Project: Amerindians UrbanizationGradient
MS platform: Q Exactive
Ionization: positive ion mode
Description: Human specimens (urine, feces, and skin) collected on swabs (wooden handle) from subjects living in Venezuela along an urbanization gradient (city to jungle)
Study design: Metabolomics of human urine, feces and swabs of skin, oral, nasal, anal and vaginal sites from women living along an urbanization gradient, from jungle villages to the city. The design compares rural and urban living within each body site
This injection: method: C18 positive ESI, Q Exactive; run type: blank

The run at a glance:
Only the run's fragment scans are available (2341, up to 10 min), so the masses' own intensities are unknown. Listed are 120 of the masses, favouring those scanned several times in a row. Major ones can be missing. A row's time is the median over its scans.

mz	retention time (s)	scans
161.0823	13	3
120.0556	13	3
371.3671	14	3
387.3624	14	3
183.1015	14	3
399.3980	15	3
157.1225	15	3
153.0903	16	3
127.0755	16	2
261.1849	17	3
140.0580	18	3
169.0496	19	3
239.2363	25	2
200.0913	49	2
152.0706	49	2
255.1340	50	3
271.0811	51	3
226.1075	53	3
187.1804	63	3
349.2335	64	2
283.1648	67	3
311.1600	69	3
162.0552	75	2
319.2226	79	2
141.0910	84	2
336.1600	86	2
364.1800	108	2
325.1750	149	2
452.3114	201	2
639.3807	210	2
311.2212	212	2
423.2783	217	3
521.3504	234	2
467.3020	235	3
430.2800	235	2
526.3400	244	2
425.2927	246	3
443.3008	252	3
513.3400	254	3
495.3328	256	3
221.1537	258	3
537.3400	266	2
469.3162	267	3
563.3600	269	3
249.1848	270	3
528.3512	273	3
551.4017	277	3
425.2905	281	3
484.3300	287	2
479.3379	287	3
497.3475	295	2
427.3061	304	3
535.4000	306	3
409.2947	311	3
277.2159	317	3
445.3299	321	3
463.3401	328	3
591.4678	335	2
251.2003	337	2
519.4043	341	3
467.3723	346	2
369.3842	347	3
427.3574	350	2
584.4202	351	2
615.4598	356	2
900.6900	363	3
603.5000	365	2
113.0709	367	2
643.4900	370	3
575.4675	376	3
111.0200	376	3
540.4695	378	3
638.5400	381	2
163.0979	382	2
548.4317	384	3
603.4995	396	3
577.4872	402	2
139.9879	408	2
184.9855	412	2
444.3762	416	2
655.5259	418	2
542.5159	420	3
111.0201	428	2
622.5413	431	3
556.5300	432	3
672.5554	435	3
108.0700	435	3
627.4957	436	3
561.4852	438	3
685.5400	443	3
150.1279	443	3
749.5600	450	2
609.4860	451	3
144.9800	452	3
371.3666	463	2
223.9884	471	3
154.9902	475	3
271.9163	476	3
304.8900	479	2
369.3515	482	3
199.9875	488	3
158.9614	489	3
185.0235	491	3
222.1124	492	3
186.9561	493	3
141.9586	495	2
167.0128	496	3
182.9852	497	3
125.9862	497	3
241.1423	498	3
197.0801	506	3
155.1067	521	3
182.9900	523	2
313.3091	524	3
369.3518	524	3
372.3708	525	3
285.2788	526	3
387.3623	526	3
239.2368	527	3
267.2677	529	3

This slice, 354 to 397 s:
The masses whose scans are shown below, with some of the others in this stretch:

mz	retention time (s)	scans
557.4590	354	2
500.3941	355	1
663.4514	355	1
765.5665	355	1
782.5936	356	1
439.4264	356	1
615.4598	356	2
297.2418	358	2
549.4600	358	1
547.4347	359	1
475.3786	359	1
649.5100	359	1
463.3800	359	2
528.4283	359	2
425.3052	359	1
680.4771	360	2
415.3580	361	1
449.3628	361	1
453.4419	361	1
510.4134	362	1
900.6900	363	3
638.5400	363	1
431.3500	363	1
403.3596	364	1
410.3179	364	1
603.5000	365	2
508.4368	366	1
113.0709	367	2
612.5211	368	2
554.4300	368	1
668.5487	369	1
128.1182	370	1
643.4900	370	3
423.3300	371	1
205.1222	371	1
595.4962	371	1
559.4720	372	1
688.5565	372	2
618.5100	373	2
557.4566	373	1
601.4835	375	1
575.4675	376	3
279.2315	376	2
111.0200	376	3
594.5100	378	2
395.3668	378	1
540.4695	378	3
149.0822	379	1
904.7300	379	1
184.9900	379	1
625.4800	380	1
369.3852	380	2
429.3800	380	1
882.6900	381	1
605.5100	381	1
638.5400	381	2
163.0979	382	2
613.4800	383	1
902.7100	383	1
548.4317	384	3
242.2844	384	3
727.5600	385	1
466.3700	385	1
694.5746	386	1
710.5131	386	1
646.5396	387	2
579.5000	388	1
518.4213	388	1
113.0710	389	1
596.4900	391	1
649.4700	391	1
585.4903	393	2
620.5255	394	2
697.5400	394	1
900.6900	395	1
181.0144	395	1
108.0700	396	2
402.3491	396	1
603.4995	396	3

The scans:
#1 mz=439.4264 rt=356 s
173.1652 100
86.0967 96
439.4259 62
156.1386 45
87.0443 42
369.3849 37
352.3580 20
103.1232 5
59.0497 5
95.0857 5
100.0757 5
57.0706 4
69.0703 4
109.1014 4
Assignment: Likely formula C27H54N2O2 ([M+H]+, ion C27H55N2O2+). Estimated probability 0.99. Likely class: Fatty Acyls.
Structure candidates for C27H54N2O2 [M+H]+, most likely first: CCCCCCCCCCCCCCCCCC(=O)NCCCCCNC(=O)CCC (in silico) (0.20); something else (0.80)

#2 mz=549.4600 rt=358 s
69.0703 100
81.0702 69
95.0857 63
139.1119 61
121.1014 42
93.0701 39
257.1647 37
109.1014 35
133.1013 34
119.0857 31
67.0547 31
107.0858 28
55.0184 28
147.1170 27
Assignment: Small ions: 109.1014 C8H13+, 95.0857 C7H11+, 93.0701 C7H9+, 81.0702 C6H9+, 69.0703 C5H9+. Formula candidates: C33H61N2O4+, score 0.25.

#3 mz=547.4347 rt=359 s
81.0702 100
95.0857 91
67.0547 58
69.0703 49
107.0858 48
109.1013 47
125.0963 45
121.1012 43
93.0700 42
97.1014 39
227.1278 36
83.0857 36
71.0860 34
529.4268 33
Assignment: Precursor ion composition C34H59O5+; no structure assigned.

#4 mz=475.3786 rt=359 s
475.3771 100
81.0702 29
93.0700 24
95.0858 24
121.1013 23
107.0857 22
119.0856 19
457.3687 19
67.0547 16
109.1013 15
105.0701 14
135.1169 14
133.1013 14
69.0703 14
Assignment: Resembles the [M+H-H2O]+ spectrum of Panaxatriol (CC1(C)CCCC(C)(C2CCC3(C)C2C(O)CC2C4(C)CCC(O)C(C)(C)C4C(O)CC23C)O1, m/z 459.3833); the precursor differs by +O. That gives C30H51O4+. Probably an extra oxygen (hydroxylated or oxidized form); the site is not known. The scaffold is a hypothesis.

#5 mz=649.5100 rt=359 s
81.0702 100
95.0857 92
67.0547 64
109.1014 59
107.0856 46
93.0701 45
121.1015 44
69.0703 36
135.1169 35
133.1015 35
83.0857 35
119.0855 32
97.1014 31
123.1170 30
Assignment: Best ion formula, uncertain: C38H69N2O6+. A better scan would help confirm this. Estimated probability 0.70.
Structure candidates for C38H65NO6 [M+NH4]+, most likely first: CCCCCCCCCCCC(=O)OC1CCC2(C)C(CCC3C2CC(O)C2(C)C(C(C)CCC(=O)NCC(=O)O)CCC32)C1 (0.23); something else (0.77)

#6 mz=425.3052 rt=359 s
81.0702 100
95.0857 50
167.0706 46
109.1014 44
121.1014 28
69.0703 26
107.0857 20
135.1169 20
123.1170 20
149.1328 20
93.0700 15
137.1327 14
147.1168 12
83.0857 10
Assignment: Likely formula C28H40O3 ([M+H]+, ion C28H41O3+). Estimated probability 0.91.
Structure candidates for C28H40O3 [M+H]+, most likely first: COC1=CC(=O)C(C)=C(CC=C(C)CCC=C(C)CCC=C(C)CCC=C(C)C)C1=O (0.45); COC1=CC(=O)C(CC=C(C)CCC=C(C)CCC=C(C)CCC=C(C)C)=C(C)C1=O (in silico) (0.03); something else (0.52)

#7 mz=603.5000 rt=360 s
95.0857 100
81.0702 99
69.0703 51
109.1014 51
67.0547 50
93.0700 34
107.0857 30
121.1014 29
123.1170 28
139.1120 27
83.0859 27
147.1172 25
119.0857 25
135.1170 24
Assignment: Best ion formula, uncertain: C38H67O5+. Estimated probability 0.78.

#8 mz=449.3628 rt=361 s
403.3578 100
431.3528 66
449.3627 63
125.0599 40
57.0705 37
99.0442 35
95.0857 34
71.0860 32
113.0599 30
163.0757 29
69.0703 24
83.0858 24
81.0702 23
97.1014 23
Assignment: Composition C28H49O4+; not identified further. Estimated probability 0.94.

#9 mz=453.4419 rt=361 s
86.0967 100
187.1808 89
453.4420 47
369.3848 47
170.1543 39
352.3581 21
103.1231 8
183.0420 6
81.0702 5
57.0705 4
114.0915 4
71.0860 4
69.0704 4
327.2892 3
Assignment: Likely formula C28H56N2O2 ([M+H]+, ion C28H57N2O2+). Estimated probability 1.00.

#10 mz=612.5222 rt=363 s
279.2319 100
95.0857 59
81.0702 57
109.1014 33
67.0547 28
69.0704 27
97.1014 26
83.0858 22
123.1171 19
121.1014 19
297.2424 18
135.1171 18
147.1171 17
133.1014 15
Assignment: Probably FA 36:3;O4, C36H66O6, as [M+NH4]+. Estimated probability 0.80.

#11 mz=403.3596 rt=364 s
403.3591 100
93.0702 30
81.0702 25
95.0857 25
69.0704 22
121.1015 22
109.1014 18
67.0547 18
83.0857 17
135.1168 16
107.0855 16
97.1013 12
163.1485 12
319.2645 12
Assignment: Composition C27H47O2+; not identified further. Estimated probability 1.00.

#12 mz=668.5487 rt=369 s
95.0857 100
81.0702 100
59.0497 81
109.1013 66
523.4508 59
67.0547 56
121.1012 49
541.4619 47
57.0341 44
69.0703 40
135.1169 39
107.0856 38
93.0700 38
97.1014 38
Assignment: Likely formula C39H70O7 ([M+NH4]+, ion C39H74NO7+). Estimated probability 0.90.

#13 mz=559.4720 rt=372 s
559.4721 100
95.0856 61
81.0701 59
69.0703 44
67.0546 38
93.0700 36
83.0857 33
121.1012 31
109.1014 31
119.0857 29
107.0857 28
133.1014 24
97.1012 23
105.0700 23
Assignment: Appears at about the same time as scan 10, and the two masses fit one molecule, C36H66O6, as [M+NH4]+ there and [M+H-2H2O]+ here. That would make the ion C36H63O4+.

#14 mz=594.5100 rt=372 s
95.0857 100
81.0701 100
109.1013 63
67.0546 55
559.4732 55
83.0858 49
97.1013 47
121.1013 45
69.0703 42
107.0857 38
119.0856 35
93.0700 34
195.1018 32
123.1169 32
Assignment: Composition C36H68NO5+; not identified further. Estimated probability 0.93.

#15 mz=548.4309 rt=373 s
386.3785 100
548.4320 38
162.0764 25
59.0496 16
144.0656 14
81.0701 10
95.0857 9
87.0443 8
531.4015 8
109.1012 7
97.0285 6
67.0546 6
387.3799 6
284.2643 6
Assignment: Best ion formula, uncertain: C33H58NO5+. Estimated probability 0.78.

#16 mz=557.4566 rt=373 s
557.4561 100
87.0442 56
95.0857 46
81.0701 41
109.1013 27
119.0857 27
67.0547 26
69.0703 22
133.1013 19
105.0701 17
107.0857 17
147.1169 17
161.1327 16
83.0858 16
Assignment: Composition C36H61O4+; not identified further. Estimated probability 1.00. Likely class: Fatty Acyls.

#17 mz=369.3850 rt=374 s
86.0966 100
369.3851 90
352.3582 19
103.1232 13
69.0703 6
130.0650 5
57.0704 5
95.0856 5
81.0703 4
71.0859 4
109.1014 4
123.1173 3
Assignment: Likely formula C23H48N2O ([M+H]+, ion C23H49N2O+). Estimated probability 0.99. Likely class: Fatty Acyls.
Structure candidates for C23H48N2O [M+H]+, most likely first: N-(5-aminopentyl)octadecanamide, CCCCCCCCCCCCCCCCCC(=O)NCCCCCN (in silico) (0.12); something else (0.88)

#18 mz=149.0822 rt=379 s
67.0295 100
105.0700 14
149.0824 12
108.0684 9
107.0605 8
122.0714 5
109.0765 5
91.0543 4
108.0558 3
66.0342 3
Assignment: Composition C7H9N4+; not identified further. Estimated probability 1.00.

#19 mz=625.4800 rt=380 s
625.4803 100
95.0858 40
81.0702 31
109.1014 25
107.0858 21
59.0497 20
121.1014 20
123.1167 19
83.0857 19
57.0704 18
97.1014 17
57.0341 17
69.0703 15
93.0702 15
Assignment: Formula only (level 4): C40H64O5, [M+H]+.

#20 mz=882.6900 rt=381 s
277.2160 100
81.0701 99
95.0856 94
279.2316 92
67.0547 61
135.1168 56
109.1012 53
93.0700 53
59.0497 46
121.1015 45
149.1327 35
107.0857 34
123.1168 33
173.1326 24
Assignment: Ion C51H97NO8P+; neutral C51H96NO8P, RDBE 5; structure open.

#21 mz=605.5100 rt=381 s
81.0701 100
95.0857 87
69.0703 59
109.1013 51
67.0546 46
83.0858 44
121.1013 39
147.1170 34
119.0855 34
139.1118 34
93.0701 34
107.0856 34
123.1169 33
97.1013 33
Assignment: Best ion formula, uncertain: C36H70NaO5+.

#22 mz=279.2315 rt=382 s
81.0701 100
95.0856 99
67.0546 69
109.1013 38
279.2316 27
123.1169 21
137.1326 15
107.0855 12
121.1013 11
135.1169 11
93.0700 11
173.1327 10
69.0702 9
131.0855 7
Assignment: Composition C18H31O2+; not identified further. Estimated probability 1.00.

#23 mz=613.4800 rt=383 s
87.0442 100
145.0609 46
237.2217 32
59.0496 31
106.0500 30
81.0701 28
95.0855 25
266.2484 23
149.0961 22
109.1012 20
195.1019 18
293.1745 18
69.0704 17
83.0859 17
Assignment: Small ions: 145.0609 C5H9N2O3+, 106.0500 C3H8NO3+, 87.0442 C4H7O2+, 81.0701 C6H9+, 59.0496 C3H7O+. Formula candidates: C34H65N2O7+, score 0.51. Top candidate: [M+H]+ of C34H64N2O7.

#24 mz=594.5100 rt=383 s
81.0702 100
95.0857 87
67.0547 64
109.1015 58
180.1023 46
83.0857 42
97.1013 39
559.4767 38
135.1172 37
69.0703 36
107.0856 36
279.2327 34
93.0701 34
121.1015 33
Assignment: Composition C36H68NO5+; not identified further. Estimated probability 0.93.

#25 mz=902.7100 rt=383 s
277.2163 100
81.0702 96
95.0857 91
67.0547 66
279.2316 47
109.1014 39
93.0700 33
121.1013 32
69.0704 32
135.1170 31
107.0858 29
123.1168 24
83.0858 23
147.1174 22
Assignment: Small ions: 109.1014 C8H13+, 95.0857 C7H11+, 93.0700 C7H9+, 81.0702 C6H9+, 67.0547 C5H7+.

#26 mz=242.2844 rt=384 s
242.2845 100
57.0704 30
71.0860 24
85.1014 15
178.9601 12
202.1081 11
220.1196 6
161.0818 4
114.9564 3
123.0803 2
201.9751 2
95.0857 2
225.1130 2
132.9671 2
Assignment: Composition C16H36N+; not identified further. Estimated probability 1.00.

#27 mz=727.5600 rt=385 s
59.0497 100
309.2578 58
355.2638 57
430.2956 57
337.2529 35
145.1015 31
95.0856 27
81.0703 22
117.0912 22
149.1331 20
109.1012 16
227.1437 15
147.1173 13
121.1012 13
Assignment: Likely formula C44H71NO6 ([M+NH4]+, ion C44H75N2O6+). Estimated probability 0.95.

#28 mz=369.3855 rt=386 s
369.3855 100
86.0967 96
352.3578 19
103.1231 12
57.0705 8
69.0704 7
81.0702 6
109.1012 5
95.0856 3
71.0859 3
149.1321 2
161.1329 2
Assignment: Likely formula C23H48N2O ([M+H]+, ion C23H49N2O+). Estimated probability 0.98. Likely class: Fatty Acyls.
Structure candidates for C23H48N2O [M+H]+, most likely first: N-(5-aminopentyl)octadecanamide, CCCCCCCCCCCCCCCCCC(=O)NCCCCCN (in silico) (0.12); something else (0.88)

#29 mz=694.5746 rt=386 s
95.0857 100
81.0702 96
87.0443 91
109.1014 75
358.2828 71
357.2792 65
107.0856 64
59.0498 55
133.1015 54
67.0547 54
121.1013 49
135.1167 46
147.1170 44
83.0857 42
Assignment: Small ions: 109.1014 C8H13+, 107.0856 C8H11+, 95.0857 C7H11+, 87.0443 C4H7O2+, 81.0702 C6H9+. Formula candidates: C45H76NO4+, score 0.30.

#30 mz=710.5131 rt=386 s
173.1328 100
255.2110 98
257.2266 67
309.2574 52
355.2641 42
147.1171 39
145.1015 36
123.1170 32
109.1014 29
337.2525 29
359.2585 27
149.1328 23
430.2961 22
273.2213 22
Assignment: Small ions: 173.1328 C13H17+, 149.1328 C11H17+, 145.1015 C11H13+, 123.1170 C9H15+, 109.1014 C8H13+. Formula candidates: C40H73NO7P+, score 0.46.

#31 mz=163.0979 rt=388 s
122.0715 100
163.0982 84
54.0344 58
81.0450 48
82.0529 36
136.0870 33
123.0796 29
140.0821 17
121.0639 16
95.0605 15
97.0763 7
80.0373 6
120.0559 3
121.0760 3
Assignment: Composition C8H11N4+; not identified further. Estimated probability 1.00.

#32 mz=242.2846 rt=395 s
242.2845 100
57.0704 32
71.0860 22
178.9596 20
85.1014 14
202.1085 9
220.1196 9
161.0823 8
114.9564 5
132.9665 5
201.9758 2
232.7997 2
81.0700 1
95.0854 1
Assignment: Composition C16H36N+; not identified further. Estimated probability 1.00.

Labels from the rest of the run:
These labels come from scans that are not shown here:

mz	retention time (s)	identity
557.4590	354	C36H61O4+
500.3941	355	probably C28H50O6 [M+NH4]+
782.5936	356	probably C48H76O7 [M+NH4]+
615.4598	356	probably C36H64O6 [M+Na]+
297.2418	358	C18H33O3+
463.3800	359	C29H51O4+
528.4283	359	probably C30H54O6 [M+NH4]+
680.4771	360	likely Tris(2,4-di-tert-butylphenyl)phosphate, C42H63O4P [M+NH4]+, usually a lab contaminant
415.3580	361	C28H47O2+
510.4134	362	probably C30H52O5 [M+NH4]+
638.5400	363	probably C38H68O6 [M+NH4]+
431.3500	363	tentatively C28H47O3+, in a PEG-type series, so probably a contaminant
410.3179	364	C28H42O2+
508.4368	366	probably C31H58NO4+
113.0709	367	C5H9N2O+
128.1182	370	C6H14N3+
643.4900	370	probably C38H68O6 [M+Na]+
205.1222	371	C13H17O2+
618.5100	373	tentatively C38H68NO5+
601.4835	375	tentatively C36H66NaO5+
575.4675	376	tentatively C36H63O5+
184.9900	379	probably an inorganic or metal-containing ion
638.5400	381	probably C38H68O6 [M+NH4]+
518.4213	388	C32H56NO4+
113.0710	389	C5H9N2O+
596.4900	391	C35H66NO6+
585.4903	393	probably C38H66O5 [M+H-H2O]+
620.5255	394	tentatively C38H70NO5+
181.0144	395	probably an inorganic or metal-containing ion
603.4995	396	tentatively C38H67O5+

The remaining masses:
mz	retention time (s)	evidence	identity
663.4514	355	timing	probably [M+H]+ of the molecule that gives 680.4771 (likely Tris(2,4-di-tert-butylphenyl)phosphate), usually a lab contaminant
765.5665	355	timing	probably [M+H]+ of the molecule that gives 782.5936 (C48H76O7)
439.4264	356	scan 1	probably C27H54N2O2 [M+H]+
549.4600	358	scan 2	unknown
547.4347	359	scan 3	C34H59O5+
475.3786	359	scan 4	C30H51O4+, in a PEG-type series, so probably a contaminant
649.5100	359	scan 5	tentatively C38H69N2O6+
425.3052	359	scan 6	probably C28H40O3 [M+H]+
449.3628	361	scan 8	C28H49O4+
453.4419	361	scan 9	probably C28H56N2O2 [M+H]+
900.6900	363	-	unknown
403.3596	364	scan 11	C27H47O2+
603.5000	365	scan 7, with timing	probably [M+H-H2O]+ of the molecule that gives 638.5400 (C38H68O6)
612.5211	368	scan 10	likely FA 36:3;O4, C36H66O6 [M+NH4]+
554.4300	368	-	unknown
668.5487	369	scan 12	probably C39H70O7 [M+NH4]+
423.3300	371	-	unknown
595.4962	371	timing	probably [M+H]+ of the molecule that gives 612.5211 (likely FA 36:3;O4)
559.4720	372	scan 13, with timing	probably [M+H-2H2O]+ of the molecule that gives 612.5211 (likely FA 36:3;O4)
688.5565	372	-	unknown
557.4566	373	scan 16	C36H61O4+
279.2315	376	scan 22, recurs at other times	C18H31O2+ (perhaps background, or a peak's tail)
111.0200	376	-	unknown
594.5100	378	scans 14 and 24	C36H68NO5+
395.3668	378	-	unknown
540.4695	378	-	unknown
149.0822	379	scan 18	C7H9N4+
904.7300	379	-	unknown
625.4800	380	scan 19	probably C40H64O5 [M+H]+
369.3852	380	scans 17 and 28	probably C23H48N2O [M+H]+
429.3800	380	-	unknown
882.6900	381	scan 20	C51H97NO8P+
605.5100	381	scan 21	tentatively C36H70NaO5+
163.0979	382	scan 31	C8H11N4+
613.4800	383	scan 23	unknown
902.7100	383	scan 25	unknown
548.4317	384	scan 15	tentatively C33H58NO5+
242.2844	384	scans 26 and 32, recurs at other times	C16H36N+ (perhaps background, or a peak's tail)
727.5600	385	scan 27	probably C44H71NO6 [M+NH4]+
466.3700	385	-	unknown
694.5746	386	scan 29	unknown
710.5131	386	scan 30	unknown
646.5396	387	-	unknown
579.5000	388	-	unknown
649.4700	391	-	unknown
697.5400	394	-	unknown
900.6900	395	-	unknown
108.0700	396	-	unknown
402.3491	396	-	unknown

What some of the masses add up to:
- At 356 s, 2 masses probably come from one molecule, C48H76O7: 782.5936 [M+NH4]+ and 765.5665 [M+H]+.
- At 360 s, 2 masses probably come from one molecule, likely Tris(2,4-di-tert-butylphenyl)phosphate (C42H63O4P), usually a lab contaminant: 680.4771 [M+NH4]+ and 663.4514 [M+H]+.
- At 363 s, 2 masses probably come from one molecule, C38H68O6: 638.5400 [M+NH4]+ and 603.5000 [M+H-H2O]+.
- At 368 s, 3 masses probably come from one molecule, likely FA 36:3;O4 (C36H66O6): 612.5211 [M+NH4]+, 595.4962 [M+H]+ and 559.4720 [M+H-2H2O]+.